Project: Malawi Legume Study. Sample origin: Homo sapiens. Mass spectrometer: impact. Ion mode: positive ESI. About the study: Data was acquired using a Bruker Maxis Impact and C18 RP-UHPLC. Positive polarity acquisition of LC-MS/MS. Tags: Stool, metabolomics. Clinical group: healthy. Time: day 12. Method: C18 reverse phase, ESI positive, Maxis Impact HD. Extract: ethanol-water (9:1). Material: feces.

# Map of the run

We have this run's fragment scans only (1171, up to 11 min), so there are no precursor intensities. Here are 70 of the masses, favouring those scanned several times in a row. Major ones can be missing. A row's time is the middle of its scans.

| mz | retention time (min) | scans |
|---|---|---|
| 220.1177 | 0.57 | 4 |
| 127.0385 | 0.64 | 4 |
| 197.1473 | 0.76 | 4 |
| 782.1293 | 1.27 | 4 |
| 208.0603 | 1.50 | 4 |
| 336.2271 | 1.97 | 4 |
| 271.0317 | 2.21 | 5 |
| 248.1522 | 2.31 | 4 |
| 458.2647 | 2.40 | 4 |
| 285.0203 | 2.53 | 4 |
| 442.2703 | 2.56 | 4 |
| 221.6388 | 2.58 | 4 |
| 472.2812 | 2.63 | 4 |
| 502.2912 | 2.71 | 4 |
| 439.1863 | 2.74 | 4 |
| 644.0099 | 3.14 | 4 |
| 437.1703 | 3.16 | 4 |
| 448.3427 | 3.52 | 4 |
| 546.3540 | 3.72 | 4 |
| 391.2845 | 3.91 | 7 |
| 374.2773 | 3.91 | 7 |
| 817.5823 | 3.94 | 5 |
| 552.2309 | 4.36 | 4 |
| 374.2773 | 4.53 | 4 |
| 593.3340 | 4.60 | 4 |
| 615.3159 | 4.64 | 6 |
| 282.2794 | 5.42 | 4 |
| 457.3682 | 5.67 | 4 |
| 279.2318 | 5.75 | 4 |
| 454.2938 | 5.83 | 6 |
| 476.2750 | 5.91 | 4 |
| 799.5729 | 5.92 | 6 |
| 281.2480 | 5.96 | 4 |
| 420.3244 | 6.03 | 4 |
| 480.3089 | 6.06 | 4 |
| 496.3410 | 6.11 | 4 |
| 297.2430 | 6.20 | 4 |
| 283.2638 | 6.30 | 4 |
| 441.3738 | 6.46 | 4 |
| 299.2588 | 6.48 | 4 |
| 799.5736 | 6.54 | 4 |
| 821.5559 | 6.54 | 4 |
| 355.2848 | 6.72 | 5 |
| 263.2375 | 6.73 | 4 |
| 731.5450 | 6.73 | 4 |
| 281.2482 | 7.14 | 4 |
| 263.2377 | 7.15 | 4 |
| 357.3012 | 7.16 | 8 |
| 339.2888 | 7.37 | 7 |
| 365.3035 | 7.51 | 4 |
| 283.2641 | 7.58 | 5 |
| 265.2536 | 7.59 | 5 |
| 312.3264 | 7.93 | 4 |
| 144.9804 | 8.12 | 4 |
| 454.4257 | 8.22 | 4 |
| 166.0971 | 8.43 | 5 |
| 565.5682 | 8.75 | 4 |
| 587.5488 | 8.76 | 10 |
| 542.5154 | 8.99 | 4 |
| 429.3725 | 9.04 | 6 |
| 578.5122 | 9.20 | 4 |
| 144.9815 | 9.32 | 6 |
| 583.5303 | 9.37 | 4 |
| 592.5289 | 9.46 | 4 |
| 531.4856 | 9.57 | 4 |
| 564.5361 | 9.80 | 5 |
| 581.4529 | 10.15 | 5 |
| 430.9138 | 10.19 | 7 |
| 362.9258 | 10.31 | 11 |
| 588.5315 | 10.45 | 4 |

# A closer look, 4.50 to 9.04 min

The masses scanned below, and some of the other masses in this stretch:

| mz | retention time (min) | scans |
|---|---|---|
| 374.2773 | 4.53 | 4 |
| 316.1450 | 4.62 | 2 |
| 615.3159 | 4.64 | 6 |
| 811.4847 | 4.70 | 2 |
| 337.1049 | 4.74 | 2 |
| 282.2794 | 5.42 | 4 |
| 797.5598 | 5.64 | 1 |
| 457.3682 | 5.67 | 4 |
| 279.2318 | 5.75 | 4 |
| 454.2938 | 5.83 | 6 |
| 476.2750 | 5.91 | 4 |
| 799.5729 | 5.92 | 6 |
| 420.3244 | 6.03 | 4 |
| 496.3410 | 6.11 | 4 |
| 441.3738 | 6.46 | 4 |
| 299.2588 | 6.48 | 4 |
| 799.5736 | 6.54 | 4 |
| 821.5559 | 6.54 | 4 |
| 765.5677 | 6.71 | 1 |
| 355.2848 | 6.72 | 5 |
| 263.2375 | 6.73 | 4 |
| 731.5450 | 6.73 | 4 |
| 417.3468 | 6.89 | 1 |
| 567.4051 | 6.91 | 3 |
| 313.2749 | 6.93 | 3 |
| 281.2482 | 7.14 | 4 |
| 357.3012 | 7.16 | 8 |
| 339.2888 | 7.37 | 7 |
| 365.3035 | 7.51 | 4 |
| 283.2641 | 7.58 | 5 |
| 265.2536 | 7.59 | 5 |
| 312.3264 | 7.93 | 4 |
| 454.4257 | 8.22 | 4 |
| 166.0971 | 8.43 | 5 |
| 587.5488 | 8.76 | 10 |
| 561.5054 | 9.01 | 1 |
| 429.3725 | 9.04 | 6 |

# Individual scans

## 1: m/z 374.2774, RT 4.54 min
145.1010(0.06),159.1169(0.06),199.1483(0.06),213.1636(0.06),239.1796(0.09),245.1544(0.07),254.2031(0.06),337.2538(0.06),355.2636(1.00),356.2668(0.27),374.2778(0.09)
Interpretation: By mass alone: 159.1169 C12H15+, 145.1010 C11H13+.

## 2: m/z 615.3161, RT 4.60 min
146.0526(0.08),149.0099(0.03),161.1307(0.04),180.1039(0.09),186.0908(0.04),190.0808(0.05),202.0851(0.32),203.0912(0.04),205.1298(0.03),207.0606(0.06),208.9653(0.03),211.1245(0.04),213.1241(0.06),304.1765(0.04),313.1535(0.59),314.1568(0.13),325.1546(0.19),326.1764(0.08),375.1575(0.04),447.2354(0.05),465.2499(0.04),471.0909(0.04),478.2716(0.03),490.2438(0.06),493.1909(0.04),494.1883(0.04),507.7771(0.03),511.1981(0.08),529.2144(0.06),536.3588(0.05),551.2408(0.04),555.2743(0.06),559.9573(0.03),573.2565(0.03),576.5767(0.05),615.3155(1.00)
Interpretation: Likely formula C33H44N4O6 ([M+Na]+, ion C33H44N4NaO6+). Estimated probability 0.79. Likely class: Tetrapyrroles and derivatives.
Peaks: 186.0908: C12H12NO+ | 202.0851: C12H12NO2+ | 207.0606: C6H11N2O6+ | 326.1764: C20H24NO3+ | 447.2354: C24H32N4NaO3+ | 615.3155: C33H44N4NaO6+ (precursor)
Chance of each structure for C33H44N4O6 [M+Na]+: Urobilinogen, CCC1=C(C)C(Cc2[nH]c(Cc3[nH]c(CC4NC(=O)C(C)=C4CC)c(C)c3CCC(=O)O)c(CCC(=O)O)c2C)NC1=O 0.46 | CCC1=C(C)C(Cc2[nH]c(Cc3[nH]c(CC4NC(=O)C(CC)=C4C)c(C)c3CCC(=O)O)c(CCC(=O)O)c2C)NC1=O 0.04 | none of these 0.50

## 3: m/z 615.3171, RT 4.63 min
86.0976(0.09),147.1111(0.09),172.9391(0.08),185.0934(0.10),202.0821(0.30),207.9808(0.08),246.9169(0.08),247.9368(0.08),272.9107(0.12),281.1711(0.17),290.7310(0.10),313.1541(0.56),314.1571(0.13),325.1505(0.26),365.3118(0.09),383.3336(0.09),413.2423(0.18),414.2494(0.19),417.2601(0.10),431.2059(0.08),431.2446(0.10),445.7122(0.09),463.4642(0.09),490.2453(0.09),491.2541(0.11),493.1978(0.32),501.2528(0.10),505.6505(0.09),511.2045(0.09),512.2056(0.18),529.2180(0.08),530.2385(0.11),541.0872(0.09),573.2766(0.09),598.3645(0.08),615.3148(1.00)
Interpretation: Likely formula C33H44N4O6 ([M+Na]+, ion C33H44N4NaO6+). A better scan would help confirm this. Estimated probability 0.82.
Peaks: 185.0934: C11H14NaO+ | 202.0821: C7H12N3O4+ | 414.2494: C25H33N3NaO+ | 512.2056: C29H31NNaO6+ | 529.2180: C28H32N3NaO6+• | 615.3148: C33H44N4NaO6+ (precursor)
Chance of each structure for C33H44N4O6 [M+Na]+: Urobilinogen, CCC1=C(C)C(Cc2[nH]c(Cc3[nH]c(CC4NC(=O)C(C)=C4CC)c(C)c3CCC(=O)O)c(CCC(=O)O)c2C)NC1=O 0.37 | CCC1=C(C)C(Cc2[nH]c(Cc3[nH]c(CC4NC(=O)C(CC)=C4C)c(C)c3CCC(=O)O)c(CCC(=O)O)c2C)NC1=O 0.03 | none of these 0.60

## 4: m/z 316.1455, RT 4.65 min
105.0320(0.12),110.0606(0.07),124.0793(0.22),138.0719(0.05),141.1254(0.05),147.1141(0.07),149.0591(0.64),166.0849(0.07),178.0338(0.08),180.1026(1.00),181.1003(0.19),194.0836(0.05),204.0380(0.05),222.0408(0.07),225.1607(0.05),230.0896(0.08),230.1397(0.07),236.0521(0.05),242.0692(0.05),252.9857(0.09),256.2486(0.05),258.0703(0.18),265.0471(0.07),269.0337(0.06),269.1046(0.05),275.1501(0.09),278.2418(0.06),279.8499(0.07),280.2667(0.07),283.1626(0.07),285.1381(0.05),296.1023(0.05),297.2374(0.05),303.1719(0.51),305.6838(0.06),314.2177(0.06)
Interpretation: [M+H]+ of C17H18FN3O2; best candidate, uncertain: 1-(4-fluorophenyl)-4-[(4-nitrophenyl)methyl]piperazine, O=[N+]([O-])c1ccc(CN2CCN(c3ccc(F)cc3)CC2)cc1. Estimated probability 0.50.
Peaks: 105.0320: C5H3N3+• | 138.0719: C8H9FN+ | 149.0591: C9H9O2+ | 180.1026: C10H14NO2+ | 181.1003: C14H13+
Chance of each structure for C17H18FN3O2 [M+H]+: 1-(4-fluorophenyl)-4-[(4-nitrophenyl)methyl]piperazine, O=[N+]([O-])c1ccc(CN2CCN(c3ccc(F)cc3)CC2)cc1 0.50 | none of these 0.50

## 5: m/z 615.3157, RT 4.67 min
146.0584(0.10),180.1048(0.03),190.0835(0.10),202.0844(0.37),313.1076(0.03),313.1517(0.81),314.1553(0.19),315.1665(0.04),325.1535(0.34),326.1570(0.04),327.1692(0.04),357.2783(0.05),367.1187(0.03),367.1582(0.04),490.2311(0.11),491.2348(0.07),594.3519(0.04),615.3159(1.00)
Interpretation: [M+Na]+ of C33H44N4O6; best candidate, uncertain: Urobilinogen, CCC1=C(C)C(Cc2[nH]c(Cc3[nH]c(CC4NC(=O)C(C)=C4CC)c(C)c3CCC(=O)O)c(CCC(=O)O)c2C)NC1=O. Estimated probability 0.54.
Peaks: 190.0835: C9H13NNaO2+ | 202.0844: C10H13NNaO2+ | 357.2783: C24H37O2+ | 367.1187: C21H19O6+ | 367.1582: C14H24N4NaO6+ | 491.2348: C32H31N2O3+ | 615.3159: C33H44N4NaO6+ (precursor)
Chance of each structure for C33H44N4O6 [M+Na]+: Urobilinogen, CCC1=C(C)C(Cc2[nH]c(Cc3[nH]c(CC4NC(=O)C(C)=C4CC)c(C)c3CCC(=O)O)c(CCC(=O)O)c2C)NC1=O 0.54 | CCC1=C(C)C(Cc2[nH]c(Cc3[nH]c(CC4NC(=O)C(CC)=C4C)c(C)c3CCC(=O)O)c(CCC(=O)O)c2C)NC1=O 0.16 | none of these 0.30

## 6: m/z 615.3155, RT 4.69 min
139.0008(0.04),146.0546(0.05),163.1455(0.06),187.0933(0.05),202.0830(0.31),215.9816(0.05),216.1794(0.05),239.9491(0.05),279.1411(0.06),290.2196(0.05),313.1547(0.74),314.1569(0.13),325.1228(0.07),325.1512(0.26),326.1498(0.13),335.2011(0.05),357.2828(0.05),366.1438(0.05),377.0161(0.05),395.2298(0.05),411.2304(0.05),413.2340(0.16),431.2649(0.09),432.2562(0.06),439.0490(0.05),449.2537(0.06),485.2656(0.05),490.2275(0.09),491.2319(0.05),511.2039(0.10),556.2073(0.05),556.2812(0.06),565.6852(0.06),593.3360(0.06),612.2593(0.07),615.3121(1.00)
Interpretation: Best ion formula, uncertain: C33H44N4NaO6+. Estimated probability 0.68. Likely class: Tetrapyrroles and derivatives.
Peaks: 187.0933: C7H16NaO4+ | 279.1411: C11H20N4NaO3+ | 290.2196: C15H29N3NaO+ | 325.1228: C23H17O2+ | 335.2011: C23H27O2+ | 556.2812: C33H38N3O5+ | 615.3121: C33H44N4NaO6+ (precursor)
Chance of each structure for C33H44N4O6 [M+Na]+: Urobilinogen, CCC1=C(C)C(Cc2[nH]c(Cc3[nH]c(CC4NC(=O)C(C)=C4CC)c(C)c3CCC(=O)O)c(CCC(=O)O)c2C)NC1=O 0.46 | CCC1=C(C)C(Cc2[nH]c(Cc3[nH]c(CC4NC(=O)C(CC)=C4C)c(C)c3CCC(=O)O)c(CCC(=O)O)c2C)NC1=O 0.04 | CCC=C(C)C(=CC1NC(Cc2[nH]c(C=C3NC(=O)C(C)=C3CC)c(C)c2CCC(=O)O)=C(CCC(=O)O)C1C)NC=O 0.03 | none of these 0.47

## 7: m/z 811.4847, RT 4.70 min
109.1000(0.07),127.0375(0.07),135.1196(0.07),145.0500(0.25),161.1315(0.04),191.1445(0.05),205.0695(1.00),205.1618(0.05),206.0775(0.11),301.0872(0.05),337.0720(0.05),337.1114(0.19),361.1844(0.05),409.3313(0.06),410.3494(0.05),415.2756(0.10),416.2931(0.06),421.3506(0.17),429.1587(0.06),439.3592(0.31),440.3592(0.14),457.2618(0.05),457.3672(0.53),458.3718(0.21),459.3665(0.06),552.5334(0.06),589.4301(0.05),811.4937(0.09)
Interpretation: Likely formula C43H70O14 ([M+H]+, ion C43H71O14+). Estimated probability 0.89. Likely class: Prenol lipids.
Peaks: 145.0500: C6H9O4+ | 161.1315: C12H17+ | 205.0695: C8H13O6+ | 301.0872: C20H13O3+ | 337.0720: C19H13O6+ | 337.1114: C13H21O10+ | 361.1844: C17H29O8+ | 409.3313: C25H45O4+ | 421.3506: C23H49O6+ | 429.1587: C16H29O13+ | 457.2618: C20H41O11+ | 457.3672: C30H49O3+ | 459.3665: C26H51O6+ | 589.4301: C32H61O9+

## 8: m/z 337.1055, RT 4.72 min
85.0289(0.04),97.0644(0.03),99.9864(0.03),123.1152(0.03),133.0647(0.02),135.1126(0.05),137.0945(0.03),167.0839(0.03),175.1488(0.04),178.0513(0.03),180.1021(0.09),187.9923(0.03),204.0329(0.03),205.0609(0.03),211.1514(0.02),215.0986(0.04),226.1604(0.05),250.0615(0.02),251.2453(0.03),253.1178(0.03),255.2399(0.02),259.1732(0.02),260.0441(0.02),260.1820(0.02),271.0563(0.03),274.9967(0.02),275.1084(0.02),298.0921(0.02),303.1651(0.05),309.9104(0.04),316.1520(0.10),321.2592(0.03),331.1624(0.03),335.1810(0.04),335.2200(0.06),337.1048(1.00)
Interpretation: Composition C18H18NaO5+; not identified further. Another ion of the same compound would help confirm this.

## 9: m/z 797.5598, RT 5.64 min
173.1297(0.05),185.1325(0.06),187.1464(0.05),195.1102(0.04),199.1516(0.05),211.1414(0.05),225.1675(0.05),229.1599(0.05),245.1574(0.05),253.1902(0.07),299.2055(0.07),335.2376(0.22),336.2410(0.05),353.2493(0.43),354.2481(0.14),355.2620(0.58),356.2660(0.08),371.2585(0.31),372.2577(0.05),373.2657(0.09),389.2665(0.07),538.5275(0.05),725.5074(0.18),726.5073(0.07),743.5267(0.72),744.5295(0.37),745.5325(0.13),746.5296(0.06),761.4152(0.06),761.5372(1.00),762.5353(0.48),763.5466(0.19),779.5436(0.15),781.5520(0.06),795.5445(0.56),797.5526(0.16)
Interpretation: Best ion formula, uncertain: C48H77O9+. Estimated probability 0.55.
Peaks: 185.1325: C14H17+ | 335.2376: C24H31O+ | 355.2620: C24H35O2+ | 371.2585: C24H35O3+ | 389.2665: C24H37O4+ | 743.5267: C48H71O6+ loss of 3 H2O | 744.5295: C48H72O6+• | 761.5372: C48H73O7+ loss of 2 H2O | 779.5436: C48H75O8+ loss of H2O | 797.5526: C48H77O9+ (precursor)
Chance of each structure for C48H76O9 [M+H]+: CC(CCC(=O)OC1CCC2(C)C(C1)CC(O)C1C2CC(O)C2(C)C(C(C)CCC(=O)O)CCC12)C1CCC2C3C(=O)CC4CC(O)CCC4(C)C3CC(O)C12C (in silico) 0.19 | none of these 0.81

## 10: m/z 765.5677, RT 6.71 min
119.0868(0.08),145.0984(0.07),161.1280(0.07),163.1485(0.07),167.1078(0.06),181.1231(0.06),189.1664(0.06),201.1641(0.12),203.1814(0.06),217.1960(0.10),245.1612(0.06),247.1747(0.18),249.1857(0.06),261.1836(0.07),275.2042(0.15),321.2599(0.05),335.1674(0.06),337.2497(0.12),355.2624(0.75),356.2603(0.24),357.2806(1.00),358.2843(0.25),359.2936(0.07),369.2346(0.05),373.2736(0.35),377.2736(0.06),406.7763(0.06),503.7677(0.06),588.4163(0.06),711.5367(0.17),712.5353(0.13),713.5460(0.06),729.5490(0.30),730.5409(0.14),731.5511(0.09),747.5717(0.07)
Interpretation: Composition C48H77O7+; not identified further.

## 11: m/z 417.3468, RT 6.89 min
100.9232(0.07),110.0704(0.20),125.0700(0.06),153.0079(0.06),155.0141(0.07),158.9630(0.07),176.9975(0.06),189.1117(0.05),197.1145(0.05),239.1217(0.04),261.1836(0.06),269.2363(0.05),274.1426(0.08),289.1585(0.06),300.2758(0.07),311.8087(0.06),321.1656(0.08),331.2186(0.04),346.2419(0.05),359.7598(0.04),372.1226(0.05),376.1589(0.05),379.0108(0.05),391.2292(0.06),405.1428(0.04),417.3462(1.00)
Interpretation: Best ion formula, uncertain: C24H46N2NaO2+. Another ion of the same compound would help confirm this.

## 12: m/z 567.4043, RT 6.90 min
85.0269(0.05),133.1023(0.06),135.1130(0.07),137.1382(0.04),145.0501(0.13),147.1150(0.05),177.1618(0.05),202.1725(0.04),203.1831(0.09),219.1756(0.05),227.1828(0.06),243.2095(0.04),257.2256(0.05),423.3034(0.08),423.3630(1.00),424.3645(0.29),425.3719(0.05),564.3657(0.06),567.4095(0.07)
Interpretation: Best ion formula, uncertain: C36H55O5+. Estimated probability 0.80. Likely class: Prenol lipids.
Peaks: 145.0501: C6H9O4+ | 243.2095: C18H27+ | 257.2256: C19H29+ | 423.3630: C30H47O+ | 567.4095: C36H55O5+ (precursor)
Chance of each structure: C=C(C)C1CCC2(C(O)C3C=CC(=O)O3)CCC3(C)C(CCC4C5(C)CCC(OC(C)=O)C(C)(C)C5CCC43C)C12 as [M+H]+ 0.07 | Bevirimat, C=C(C)C1CCC2(C(=O)O)CCC3(C)C(CCC4C5(C)CCC(OC(=O)CC(C)(C)C(=O)O)C(C)(C)C5CCC43C)C12 as [M+H-H2O]+ 0.05 | none of these 0.88

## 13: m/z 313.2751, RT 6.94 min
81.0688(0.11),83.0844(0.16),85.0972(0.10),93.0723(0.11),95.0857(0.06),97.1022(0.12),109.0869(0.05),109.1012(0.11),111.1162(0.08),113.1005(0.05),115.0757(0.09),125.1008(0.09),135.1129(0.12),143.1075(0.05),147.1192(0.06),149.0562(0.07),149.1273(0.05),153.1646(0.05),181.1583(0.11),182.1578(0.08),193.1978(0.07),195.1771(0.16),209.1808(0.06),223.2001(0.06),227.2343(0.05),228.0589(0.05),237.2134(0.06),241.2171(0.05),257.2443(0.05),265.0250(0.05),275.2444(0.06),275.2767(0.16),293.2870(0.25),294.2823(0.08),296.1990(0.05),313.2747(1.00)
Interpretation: Composition C19H37O3+; not identified further. A better scan would help confirm this.

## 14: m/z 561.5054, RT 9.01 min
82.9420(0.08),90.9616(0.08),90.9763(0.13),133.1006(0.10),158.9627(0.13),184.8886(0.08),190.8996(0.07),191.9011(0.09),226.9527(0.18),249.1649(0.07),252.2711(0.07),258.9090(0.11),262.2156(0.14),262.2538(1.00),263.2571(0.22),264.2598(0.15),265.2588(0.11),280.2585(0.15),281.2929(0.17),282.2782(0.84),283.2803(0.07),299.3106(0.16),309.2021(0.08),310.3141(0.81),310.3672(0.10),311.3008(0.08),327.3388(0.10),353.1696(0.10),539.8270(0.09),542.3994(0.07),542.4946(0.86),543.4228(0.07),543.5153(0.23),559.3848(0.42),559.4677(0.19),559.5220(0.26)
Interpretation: Best ion formula, uncertain: C36H66NO3+. The selected precursor is its M+1 isotope peak.

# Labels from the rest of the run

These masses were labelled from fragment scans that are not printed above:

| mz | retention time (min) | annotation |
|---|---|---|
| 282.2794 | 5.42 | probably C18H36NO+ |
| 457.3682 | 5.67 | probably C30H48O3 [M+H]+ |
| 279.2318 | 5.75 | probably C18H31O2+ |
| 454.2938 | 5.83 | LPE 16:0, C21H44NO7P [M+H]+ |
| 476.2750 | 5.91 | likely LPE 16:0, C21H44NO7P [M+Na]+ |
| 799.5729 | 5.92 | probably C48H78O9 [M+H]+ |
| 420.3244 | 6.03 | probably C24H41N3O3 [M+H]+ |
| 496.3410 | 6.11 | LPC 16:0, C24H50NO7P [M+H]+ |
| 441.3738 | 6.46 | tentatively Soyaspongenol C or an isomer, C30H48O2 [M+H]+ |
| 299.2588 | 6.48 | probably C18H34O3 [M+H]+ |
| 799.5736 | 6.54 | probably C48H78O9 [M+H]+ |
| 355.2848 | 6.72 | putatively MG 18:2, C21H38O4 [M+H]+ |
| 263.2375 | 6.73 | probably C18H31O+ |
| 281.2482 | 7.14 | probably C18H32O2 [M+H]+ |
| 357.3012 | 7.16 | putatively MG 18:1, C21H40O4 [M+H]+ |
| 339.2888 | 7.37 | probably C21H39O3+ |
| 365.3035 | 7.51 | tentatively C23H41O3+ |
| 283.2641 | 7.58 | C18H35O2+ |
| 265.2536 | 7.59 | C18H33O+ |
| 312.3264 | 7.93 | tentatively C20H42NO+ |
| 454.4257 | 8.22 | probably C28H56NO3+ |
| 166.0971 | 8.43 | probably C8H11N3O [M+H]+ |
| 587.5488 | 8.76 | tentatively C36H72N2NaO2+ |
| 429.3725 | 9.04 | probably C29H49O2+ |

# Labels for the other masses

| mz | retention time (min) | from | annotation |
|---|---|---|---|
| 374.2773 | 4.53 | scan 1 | not assigned |
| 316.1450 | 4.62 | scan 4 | tentatively 1-(4-fluorophenyl)-4-[(4-nitrophenyl)methyl]piperazine, C17H18FN3O2 [M+H]+ |
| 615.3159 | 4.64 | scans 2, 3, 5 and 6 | tentatively Urobilinogen, C33H44N4O6 [M+Na]+ |
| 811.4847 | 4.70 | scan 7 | probably C43H70O14 [M+H]+ |
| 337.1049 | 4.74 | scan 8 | probably C18H18NaO5+ |
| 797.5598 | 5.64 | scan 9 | tentatively C48H77O9+ |
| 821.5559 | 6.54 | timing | probably [M+Na]+ of the molecule that gives 799.5736 (C48H78O9) |
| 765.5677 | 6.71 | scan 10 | probably C48H77O7+ |
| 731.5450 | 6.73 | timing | probably [2M+Na]+ of the molecule that gives 355.2848 (putatively MG 18:2) |
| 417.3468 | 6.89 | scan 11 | tentatively C24H46N2NaO2+ |
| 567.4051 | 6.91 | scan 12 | tentatively C36H55O5+ |
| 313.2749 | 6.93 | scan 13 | probably C19H37O3+ |
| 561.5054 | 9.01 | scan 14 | perhaps an isotope peak of C36H66NO3+ |

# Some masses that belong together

- At 6.54 min, 2 masses probably come from one molecule, C48H78O9: 799.5736 [M+H]+ and 821.5559 [M+Na]+.
- At 6.72 min, 2 masses probably come from one molecule, putatively MG 18:2 (C21H38O4): 355.2848 [M+H]+ and 731.5450 [2M+Na]+.